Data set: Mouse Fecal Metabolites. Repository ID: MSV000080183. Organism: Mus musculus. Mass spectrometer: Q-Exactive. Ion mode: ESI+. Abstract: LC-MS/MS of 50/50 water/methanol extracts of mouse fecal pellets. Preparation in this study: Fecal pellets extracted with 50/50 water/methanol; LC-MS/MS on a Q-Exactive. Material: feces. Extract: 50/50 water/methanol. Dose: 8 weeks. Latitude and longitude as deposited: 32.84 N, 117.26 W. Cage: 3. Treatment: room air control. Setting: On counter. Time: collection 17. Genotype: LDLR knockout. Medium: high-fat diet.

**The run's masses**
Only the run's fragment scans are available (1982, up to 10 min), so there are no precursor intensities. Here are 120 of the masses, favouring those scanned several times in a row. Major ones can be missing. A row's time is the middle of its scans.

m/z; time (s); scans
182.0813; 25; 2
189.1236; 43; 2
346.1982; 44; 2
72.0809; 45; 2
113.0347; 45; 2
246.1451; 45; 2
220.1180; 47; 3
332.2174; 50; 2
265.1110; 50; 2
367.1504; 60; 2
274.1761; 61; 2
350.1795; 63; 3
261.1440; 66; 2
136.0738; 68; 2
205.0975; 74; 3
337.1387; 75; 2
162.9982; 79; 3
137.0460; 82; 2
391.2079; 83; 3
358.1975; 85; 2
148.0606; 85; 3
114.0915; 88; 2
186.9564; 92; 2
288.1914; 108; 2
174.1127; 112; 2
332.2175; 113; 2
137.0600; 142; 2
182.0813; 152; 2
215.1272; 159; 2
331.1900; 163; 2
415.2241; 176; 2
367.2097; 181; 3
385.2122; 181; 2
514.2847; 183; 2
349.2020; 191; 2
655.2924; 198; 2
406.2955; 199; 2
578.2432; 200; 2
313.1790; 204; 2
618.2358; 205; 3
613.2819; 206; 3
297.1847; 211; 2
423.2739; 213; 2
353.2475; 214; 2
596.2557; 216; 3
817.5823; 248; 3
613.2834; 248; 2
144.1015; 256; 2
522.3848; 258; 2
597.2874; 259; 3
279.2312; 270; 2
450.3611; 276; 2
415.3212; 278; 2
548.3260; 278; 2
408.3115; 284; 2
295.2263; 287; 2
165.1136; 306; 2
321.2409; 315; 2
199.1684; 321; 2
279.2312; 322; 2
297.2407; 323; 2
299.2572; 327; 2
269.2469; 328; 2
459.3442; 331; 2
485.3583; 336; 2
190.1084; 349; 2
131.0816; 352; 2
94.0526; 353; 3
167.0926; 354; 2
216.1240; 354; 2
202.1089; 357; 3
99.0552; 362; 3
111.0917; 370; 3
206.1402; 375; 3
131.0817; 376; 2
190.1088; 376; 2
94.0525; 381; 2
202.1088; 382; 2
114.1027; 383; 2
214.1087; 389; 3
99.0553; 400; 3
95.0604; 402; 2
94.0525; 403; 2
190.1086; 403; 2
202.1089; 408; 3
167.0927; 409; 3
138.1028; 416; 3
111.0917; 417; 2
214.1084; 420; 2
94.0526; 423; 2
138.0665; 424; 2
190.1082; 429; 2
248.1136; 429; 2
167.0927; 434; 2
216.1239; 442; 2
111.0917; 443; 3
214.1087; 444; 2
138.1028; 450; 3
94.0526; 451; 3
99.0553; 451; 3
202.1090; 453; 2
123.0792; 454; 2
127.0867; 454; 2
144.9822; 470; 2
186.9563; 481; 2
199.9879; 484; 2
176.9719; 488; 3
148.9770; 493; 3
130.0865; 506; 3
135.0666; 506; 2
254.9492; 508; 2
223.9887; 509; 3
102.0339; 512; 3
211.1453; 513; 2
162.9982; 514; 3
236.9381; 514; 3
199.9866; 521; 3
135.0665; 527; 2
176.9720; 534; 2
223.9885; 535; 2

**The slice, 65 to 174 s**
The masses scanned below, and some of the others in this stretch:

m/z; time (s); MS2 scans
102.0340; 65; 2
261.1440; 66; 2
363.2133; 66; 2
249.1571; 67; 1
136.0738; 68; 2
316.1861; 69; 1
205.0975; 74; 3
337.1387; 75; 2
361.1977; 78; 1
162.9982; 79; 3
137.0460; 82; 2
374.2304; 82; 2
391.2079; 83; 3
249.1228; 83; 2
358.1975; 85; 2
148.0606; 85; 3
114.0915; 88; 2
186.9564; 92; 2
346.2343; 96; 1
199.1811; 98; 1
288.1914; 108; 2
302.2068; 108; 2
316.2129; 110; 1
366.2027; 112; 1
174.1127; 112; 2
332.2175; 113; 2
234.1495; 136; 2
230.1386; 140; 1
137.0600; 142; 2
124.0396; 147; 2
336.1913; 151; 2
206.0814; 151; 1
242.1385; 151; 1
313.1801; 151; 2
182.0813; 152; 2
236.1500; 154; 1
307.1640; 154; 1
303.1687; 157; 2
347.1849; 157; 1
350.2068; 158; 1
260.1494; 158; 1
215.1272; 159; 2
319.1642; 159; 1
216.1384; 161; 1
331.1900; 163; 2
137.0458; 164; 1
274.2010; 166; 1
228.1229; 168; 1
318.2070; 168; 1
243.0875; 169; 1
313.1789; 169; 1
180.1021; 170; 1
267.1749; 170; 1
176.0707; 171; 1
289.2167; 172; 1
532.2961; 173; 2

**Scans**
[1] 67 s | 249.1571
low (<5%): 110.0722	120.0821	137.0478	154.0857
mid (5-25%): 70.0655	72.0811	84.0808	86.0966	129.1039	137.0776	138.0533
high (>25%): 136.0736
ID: Fragments with one fitting formula: 86.0966 C5H12N+, 84.0808 C5H10N+, 72.0811 C4H10N+, 70.0655 C4H8N+.

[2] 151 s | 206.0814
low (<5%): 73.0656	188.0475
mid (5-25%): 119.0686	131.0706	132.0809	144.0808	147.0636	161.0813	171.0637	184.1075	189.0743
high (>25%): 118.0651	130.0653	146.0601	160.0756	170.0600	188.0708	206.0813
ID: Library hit: Indolelactic acid; C11H11NO3; [M+H]+; O=C(O)C(O)Cc1c[nH]c2ccccc12.
Fragment ions:
  118.0651 = C8H8N+
  130.0653 = C9H8N+ indolylmethyl (quinolinium)
  132.0809 = C9H10N+
  144.0808 = C10H10N+
  146.0601 = C9H8NO+
  160.0756 = C10H10NO+
  170.0600 = C11H8NO+
  188.0708 = C11H10NO2+
  206.0813 = C11H12NO3+ (precursor)

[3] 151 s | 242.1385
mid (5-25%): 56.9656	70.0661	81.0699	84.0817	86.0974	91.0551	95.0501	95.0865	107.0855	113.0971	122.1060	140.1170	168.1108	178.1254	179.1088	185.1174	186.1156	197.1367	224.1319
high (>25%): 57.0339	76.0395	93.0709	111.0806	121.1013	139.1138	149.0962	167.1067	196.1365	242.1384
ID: The ion is C12H20NO4+.
Fragment ions:
  57.0339 = C3H5O+
  70.0661 = C4H8N+
  76.0395 = C2H6NO2+
  81.0699 = C6H9+
  84.0817 = C5H10N+
  86.0974 = C5H12N+
  91.0551 = C7H7+
  93.0709 = C7H9+
  95.0501 = C6H7O+
  95.0865 = C7H11+
  107.0855 = C8H11+
  111.0806 = C7H11O+
  113.0971 = C7H13O+
  121.1013 = C9H13+
  149.0962 = C10H13O+
  167.1067 = C10H15O2+
  185.1174 = C10H17O3+
  242.1384 = C12H20NO4+ (precursor)

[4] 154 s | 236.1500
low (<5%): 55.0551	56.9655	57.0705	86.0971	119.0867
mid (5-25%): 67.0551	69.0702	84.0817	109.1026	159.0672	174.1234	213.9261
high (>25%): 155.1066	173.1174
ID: Likely formula C10H18O5 ([M+NH4]+, ion C10H22NO5+).
Chance of each structure for C10H18O5 [M+NH4]+:
  2-Hydroxydecanedioic acid, O=C(O)CCCCCCCC(O)C(=O)O, p=0.24
  not listed, p=0.76
Fragment ions:
  55.0551 = C4H7+
  57.0705 = C4H9+
  67.0551 = C5H7+
  69.0702 = C5H9+
  119.0867 = C9H11+
  155.1066 = C9H15O2+
  173.1174 = C9H17O3+

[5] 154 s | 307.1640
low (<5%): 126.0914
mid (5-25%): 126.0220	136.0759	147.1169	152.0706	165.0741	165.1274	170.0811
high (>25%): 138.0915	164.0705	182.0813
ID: The ion is C16H23N2O4+.
Fragment ions:
  126.0914 = C7H12NO+
  136.0759 = C8H10NO+
  138.0915 = C8H12NO+
  147.1169 = C11H15+
  152.0706 = C8H10NO2+
  164.0705 = C9H10NO2+
  165.1274 = C11H17O+
  170.0811 = C8H12NO3+
  182.0813 = C9H12NO3+

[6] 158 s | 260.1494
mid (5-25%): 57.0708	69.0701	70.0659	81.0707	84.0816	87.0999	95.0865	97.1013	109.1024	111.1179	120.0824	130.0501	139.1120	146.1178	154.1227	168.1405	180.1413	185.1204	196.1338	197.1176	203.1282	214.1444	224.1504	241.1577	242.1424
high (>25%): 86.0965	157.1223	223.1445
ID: Likely formula C12H21NO5 ([M+H]+, ion C12H22NO5+).
Fragment ions:
  57.0708 = C4H9+
  69.0701 = C5H9+
  70.0659 = C4H8N+
  81.0707 = C6H9+
  84.0816 = C5H10N+
  86.0965 = C5H12N+
  95.0865 = C7H11+
  97.1013 = C7H13+
  109.1024 = C8H13+
  111.1179 = C8H15+
  130.0501 = C5H8NO3+
  139.1120 = C9H15O+
  146.1178 = C7H16NO2+
  154.1227 = C9H16NO+
  157.1223 = C9H17O2+
  196.1338 = C11H18NO2+
  197.1176 = C11H17O3+
  203.1282 = C10H19O4+
  214.1444 = C11H20NO3+

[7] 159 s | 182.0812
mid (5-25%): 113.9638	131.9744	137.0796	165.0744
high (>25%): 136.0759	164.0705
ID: The ion is C9H12NO3+.
Fragment ions:
  136.0759 = C8H10NO+
  164.0705 = C9H10NO2+

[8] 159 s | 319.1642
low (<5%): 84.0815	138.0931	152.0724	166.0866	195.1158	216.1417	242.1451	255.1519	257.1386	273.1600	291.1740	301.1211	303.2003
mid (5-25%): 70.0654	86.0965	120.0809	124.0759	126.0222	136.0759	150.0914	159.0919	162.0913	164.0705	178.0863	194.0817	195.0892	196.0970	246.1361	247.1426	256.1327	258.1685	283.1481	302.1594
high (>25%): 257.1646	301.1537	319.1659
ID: Likely formula C17H22N2O4 ([M+H]+, ion C17H23N2O4+).
Fragment ions:
  70.0654 = C4H8N+
  84.0815 = C5H10N+
  86.0965 = C5H12N+
  120.0809 = C8H10N+
  124.0759 = C7H10NO+
  136.0759 = C8H10NO+
  150.0914 = C9H12NO+
  159.0919 = C10H11N2+
  162.0913 = C10H12NO+
  164.0705 = C9H10NO2+
  166.0866 = C9H12NO2+
  178.0863 = C10H12NO2+
  194.0817 = C10H12NO3+
  195.0892 = C10H13NO3+•
  195.1158 = C15H15+
  196.0970 = C10H14NO3+
  246.1361 = C14H18N2O2+•
  247.1426 = C14H19N2O2+
  256.1327 = C16H18NO2+
  257.1646 = C16H21N2O+
  273.1600 = C16H21N2O2+
  301.1537 = C17H21N2O3+
  319.1659 = C17H23N2O4+ (precursor)

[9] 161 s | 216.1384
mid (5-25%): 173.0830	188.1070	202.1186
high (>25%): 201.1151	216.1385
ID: Likely formula C14H17NO ([M+H]+, ion C14H18NO+).
Chance of each structure for C14H17NO [M+H]+:
  6-methoxy-4a-methyl-1,2,3,4-tetrahydrocarbazole, COc1ccc2c(c1)C1(C)CCCCC1=N2, p=0.06
  7-methoxy-9-methyl-1,2,3,4-tetrahydrocarbazole, COc1ccc2c3c(n(C)c2c1)CCCC3, p=0.05
  8-methoxy-5-methyl-2,3,4,9-tetrahydro-1H-carbazole, COc1ccc(C)c2c3c([nH]c12)CCCC3, p=0.05
  COc1cc2c3c(c1)c(C)c(C)n3CCC2, p=0.04
  8-methoxy-9-methyl-1,2,3,4-tetrahydrocarbazole, COc1cccc2c3c(n(C)c12)CCCC3, p=0.04
  not listed, p=0.76
Fragment ions:
  188.1070 = C12H14NO+
  201.1151 = C13H15NO+•
  216.1385 = C14H18NO+ (precursor)

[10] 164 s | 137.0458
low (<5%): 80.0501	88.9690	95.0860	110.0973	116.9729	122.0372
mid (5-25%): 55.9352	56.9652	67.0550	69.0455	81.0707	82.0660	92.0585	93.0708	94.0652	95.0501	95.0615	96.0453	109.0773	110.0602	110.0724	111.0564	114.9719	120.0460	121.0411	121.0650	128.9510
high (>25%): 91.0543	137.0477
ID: Fragments with one fitting formula: 91.0543 C7H7+, 82.0660 C5H8N+, 69.0455 C3H5N2+, 67.0550 C5H7+.

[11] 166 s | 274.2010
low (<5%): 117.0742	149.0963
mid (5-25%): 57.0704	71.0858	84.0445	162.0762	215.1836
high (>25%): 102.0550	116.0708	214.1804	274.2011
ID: Likely formula C14H27NO4 ([M+H]+, ion C14H28NO4+).
Fragment ions:
  57.0704 = C4H9+
  71.0858 = C5H11+
  84.0445 = C4H6NO+
  102.0550 = C4H8NO2+
  116.0708 = C5H10NO2+
  149.0963 = C10H13O+
  162.0762 = C6H12NO4+
  214.1804 = C12H24NO2+
  274.2011 = C14H28NO4+ (precursor)

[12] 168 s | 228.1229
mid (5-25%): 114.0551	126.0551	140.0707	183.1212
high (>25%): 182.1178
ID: Likely formula C11H17NO4 ([M+H]+, ion C11H18NO4+).
Chance of each structure for C11H17NO4 [M+H]+:
  2-(2,6-dioxopiperidin-1-yl)-4-methylpentanoic acid, CC(C)CC(C(=O)O)N1C(=O)CCCC1=O, p=0.15
  2-(2,6-dioxopiperidin-1-yl)-3-methylpentanoic acid, CCC(C)C(C(=O)O)N1C(=O)CCCC1=O, p=0.14
  2-(2,6-dioxopiperidin-1-yl)hexanoic acid, CCCCC(C(=O)O)N1C(=O)CCCC1=O, p=0.08
  not listed, p=0.63
Fragment ions:
  114.0551 = C5H8NO2+
  126.0551 = C6H8NO2+
  140.0707 = C7H10NO2+
  182.1178 = C10H16NO2+

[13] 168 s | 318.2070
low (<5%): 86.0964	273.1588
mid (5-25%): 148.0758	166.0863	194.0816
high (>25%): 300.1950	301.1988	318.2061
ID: The ion is C19H28NO3+.
Fragment ions:
  86.0964 = C5H12N+
  148.0758 = C9H10NO+
  166.0863 = C9H12NO2+
  194.0816 = C10H12NO3+
  300.1950 = C19H26NO2+
  318.2061 = C19H28NO3+ (precursor)

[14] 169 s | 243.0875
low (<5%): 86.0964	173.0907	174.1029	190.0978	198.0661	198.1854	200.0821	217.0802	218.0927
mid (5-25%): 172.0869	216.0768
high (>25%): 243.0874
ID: [M+H]+, C12H10N4O2, Cc1cc2nc3nc(O)nc(O)c3nc2cc1C, lumichrome [level 2].
Fragment ions:
  172.0869 = C10H10N3+
  198.0661 = C11H8N3O+
  200.0821 = C11H10N3O+
  216.0768 = C11H10N3O2+
  243.0874 = C12H11N4O2+ (precursor)

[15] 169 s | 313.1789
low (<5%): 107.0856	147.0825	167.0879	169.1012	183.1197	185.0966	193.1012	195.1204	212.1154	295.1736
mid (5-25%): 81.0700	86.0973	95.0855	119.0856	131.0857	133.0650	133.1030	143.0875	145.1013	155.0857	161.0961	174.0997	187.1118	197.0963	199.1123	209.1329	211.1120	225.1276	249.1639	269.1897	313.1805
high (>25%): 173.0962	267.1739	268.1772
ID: The ion is C20H25O3+.
Fragment ions:
  81.0700 = C6H9+
  95.0855 = C7H11+
  107.0856 = C8H11+
  119.0856 = C9H11+
  131.0857 = C10H11+
  133.0650 = C9H9O+
  145.1013 = C11H13+
  155.0857 = C12H11+
  161.0961 = C11H13O+
  169.1012 = C13H13+
  173.0962 = C12H13O+
  185.0966 = C13H13O+
  187.1118 = C13H15O+
  193.1012 = C15H13+
  197.0963 = C14H13O+
  199.1123 = C14H15O+
  209.1329 = C16H17+
  211.1120 = C15H15O+
  225.1276 = C16H17O+
  249.1639 = C19H21+
  267.1739 = C19H23O+
  269.1897 = C19H25O+
  313.1805 = C20H25O3+ (precursor)

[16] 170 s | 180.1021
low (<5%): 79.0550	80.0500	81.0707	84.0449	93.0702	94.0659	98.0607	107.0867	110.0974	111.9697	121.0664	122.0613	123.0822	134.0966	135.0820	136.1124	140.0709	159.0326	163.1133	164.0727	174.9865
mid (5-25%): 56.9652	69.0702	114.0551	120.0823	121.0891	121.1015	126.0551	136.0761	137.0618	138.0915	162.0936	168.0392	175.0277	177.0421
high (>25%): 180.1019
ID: The ion is C10H14NO2+.
Fragment ions:
  69.0702 = C5H9+
  79.0550 = C6H7+
  80.0500 = C5H6N+
  81.0707 = C6H9+
  84.0449 = C4H6NO+
  93.0702 = C7H9+
  94.0659 = C6H8N+
  98.0607 = C5H8NO+
  107.0867 = C8H11+
  110.0974 = C7H12N+
  114.0551 = C5H8NO2+
  121.0891 = C8H11N+•
  121.1015 = C9H13+
  122.0613 = C7H8NO+
  126.0551 = C6H8NO2+
  134.0966 = C9H12N+
  136.0761 = C8H10NO+
  136.1124 = C9H14N+
  138.0915 = C8H12NO+
  140.0709 = C7H10NO2+
  180.1019 = C10H14NO2+ (precursor)

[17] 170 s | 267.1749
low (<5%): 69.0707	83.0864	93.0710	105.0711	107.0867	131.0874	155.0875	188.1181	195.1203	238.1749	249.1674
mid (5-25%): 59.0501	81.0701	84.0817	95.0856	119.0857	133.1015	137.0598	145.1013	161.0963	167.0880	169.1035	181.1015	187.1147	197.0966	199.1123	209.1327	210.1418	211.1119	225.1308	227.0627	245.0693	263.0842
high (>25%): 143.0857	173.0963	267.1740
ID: The ion is best explained as C19H23O+.
Fragment ions:
  59.0501 = C3H7O+
  69.0707 = C5H9+
  81.0701 = C6H9+
  83.0864 = C6H11+
  93.0710 = C7H9+
  95.0856 = C7H11+
  105.0711 = C8H9+
  107.0867 = C8H11+
  119.0857 = C9H11+
  133.1015 = C10H13+
  143.0857 = C11H11+
  145.1013 = C11H13+
  161.0963 = C11H13O+
  173.0963 = C12H13O+
  181.1015 = C14H13+
  197.0966 = C14H13O+
  199.1123 = C14H15O+
  209.1327 = C16H17+
  210.1418 = C16H18+•
  211.1119 = C15H15O+
  267.1740 = C19H23O+ (precursor)

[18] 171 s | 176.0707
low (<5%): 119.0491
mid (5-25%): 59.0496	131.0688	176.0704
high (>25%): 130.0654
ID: Likely formula C10H9NO2 ([M+H]+, ion C10H10NO2+). Class: Indoles and derivatives.
Chance of each structure for C10H9NO2 [M+H]+:
  Indole-3-acetic acid, O=C(O)Cc1c[nH]c2ccccc12, p=0.38
  not listed, p=0.62
Fragment ions:
  119.0491 = C8H7O+
  130.0654 = C9H8N+
  176.0704 = C10H10NO2+ (precursor)

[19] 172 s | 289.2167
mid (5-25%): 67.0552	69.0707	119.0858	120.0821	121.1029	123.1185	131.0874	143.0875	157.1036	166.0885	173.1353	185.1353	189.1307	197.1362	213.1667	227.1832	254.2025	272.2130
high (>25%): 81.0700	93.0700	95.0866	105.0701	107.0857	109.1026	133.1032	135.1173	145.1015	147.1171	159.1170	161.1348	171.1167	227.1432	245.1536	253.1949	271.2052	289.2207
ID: Tentative: Dehydroepiandrosterone (C19H28O2, [M+H]+), CC12CCC3C(CC=C4CC(O)CCC43C)C1CCC2=O, or a close isomer. Alternative with the same formula: androstanedione (CC12CCC3C(CCC4CC(=O)CCC43C)C1CCC2=O).
Fragment ions:
  67.0552 = C5H7+
  69.0707 = C5H9+
  81.0700 = C6H9+
  93.0700 = C7H9+
  95.0866 = C7H11+
  105.0701 = C8H9+
  107.0857 = C8H11+
  119.0858 = C9H11+
  135.1173 = C10H15+
  145.1015 = C11H13+
  147.1171 = C11H15+
  159.1170 = C12H15+
  171.1167 = C13H15+
  253.1949 = C19H25+
  271.2052 = C19H27O+

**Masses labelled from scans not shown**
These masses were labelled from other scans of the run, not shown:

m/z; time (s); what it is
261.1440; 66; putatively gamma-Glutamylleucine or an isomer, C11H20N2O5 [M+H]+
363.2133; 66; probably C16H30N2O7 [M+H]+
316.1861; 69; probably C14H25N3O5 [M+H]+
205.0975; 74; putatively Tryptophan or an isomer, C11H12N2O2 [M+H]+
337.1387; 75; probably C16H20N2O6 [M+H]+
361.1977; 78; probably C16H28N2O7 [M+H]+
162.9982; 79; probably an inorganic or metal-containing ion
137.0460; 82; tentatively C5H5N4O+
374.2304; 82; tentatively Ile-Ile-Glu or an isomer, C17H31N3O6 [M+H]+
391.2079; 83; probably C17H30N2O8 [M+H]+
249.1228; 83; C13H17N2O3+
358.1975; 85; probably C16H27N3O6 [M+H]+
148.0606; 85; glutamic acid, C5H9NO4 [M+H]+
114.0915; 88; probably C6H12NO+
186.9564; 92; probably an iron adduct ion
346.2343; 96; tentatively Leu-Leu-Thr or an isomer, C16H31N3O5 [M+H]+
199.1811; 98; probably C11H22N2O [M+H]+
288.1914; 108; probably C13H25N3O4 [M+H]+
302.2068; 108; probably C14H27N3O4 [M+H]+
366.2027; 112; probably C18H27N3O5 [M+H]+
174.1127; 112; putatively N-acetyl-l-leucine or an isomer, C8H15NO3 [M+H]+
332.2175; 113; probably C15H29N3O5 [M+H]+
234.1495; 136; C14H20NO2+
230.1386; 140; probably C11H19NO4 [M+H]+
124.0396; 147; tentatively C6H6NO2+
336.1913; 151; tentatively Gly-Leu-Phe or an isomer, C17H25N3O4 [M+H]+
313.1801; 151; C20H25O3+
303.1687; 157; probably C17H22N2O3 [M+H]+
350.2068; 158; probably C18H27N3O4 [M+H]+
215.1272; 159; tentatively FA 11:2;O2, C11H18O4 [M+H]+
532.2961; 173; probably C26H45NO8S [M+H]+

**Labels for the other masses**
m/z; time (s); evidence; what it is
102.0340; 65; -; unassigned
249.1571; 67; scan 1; unassigned
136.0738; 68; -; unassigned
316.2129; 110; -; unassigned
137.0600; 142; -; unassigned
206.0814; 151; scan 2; putatively Indolelactic acid, C11H11NO3 [M+H]+
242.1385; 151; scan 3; C12H20NO4+
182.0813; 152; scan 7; C9H12NO3+
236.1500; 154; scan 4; probably C10H18O5 [M+NH4]+
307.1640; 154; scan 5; C16H23N2O4+
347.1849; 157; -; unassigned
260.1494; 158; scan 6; probably C12H21NO5 [M+H]+
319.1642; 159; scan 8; probably C17H22N2O4 [M+H]+
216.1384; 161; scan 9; probably C14H17NO [M+H]+
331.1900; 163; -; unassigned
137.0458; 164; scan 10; unassigned
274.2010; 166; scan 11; probably C14H27NO4 [M+H]+
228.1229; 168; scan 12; probably C11H17NO4 [M+H]+
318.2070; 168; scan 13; C19H28NO3+
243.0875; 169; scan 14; putatively lumichrome, C12H10N4O2 [M+H]+
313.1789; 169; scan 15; C20H25O3+
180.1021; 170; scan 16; C10H14NO2+
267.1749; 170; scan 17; C19H23O+
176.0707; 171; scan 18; probably C10H9NO2 [M+H]+
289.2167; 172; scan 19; tentatively Dehydroepiandrosterone or an isomer, C19H28O2 [M+H]+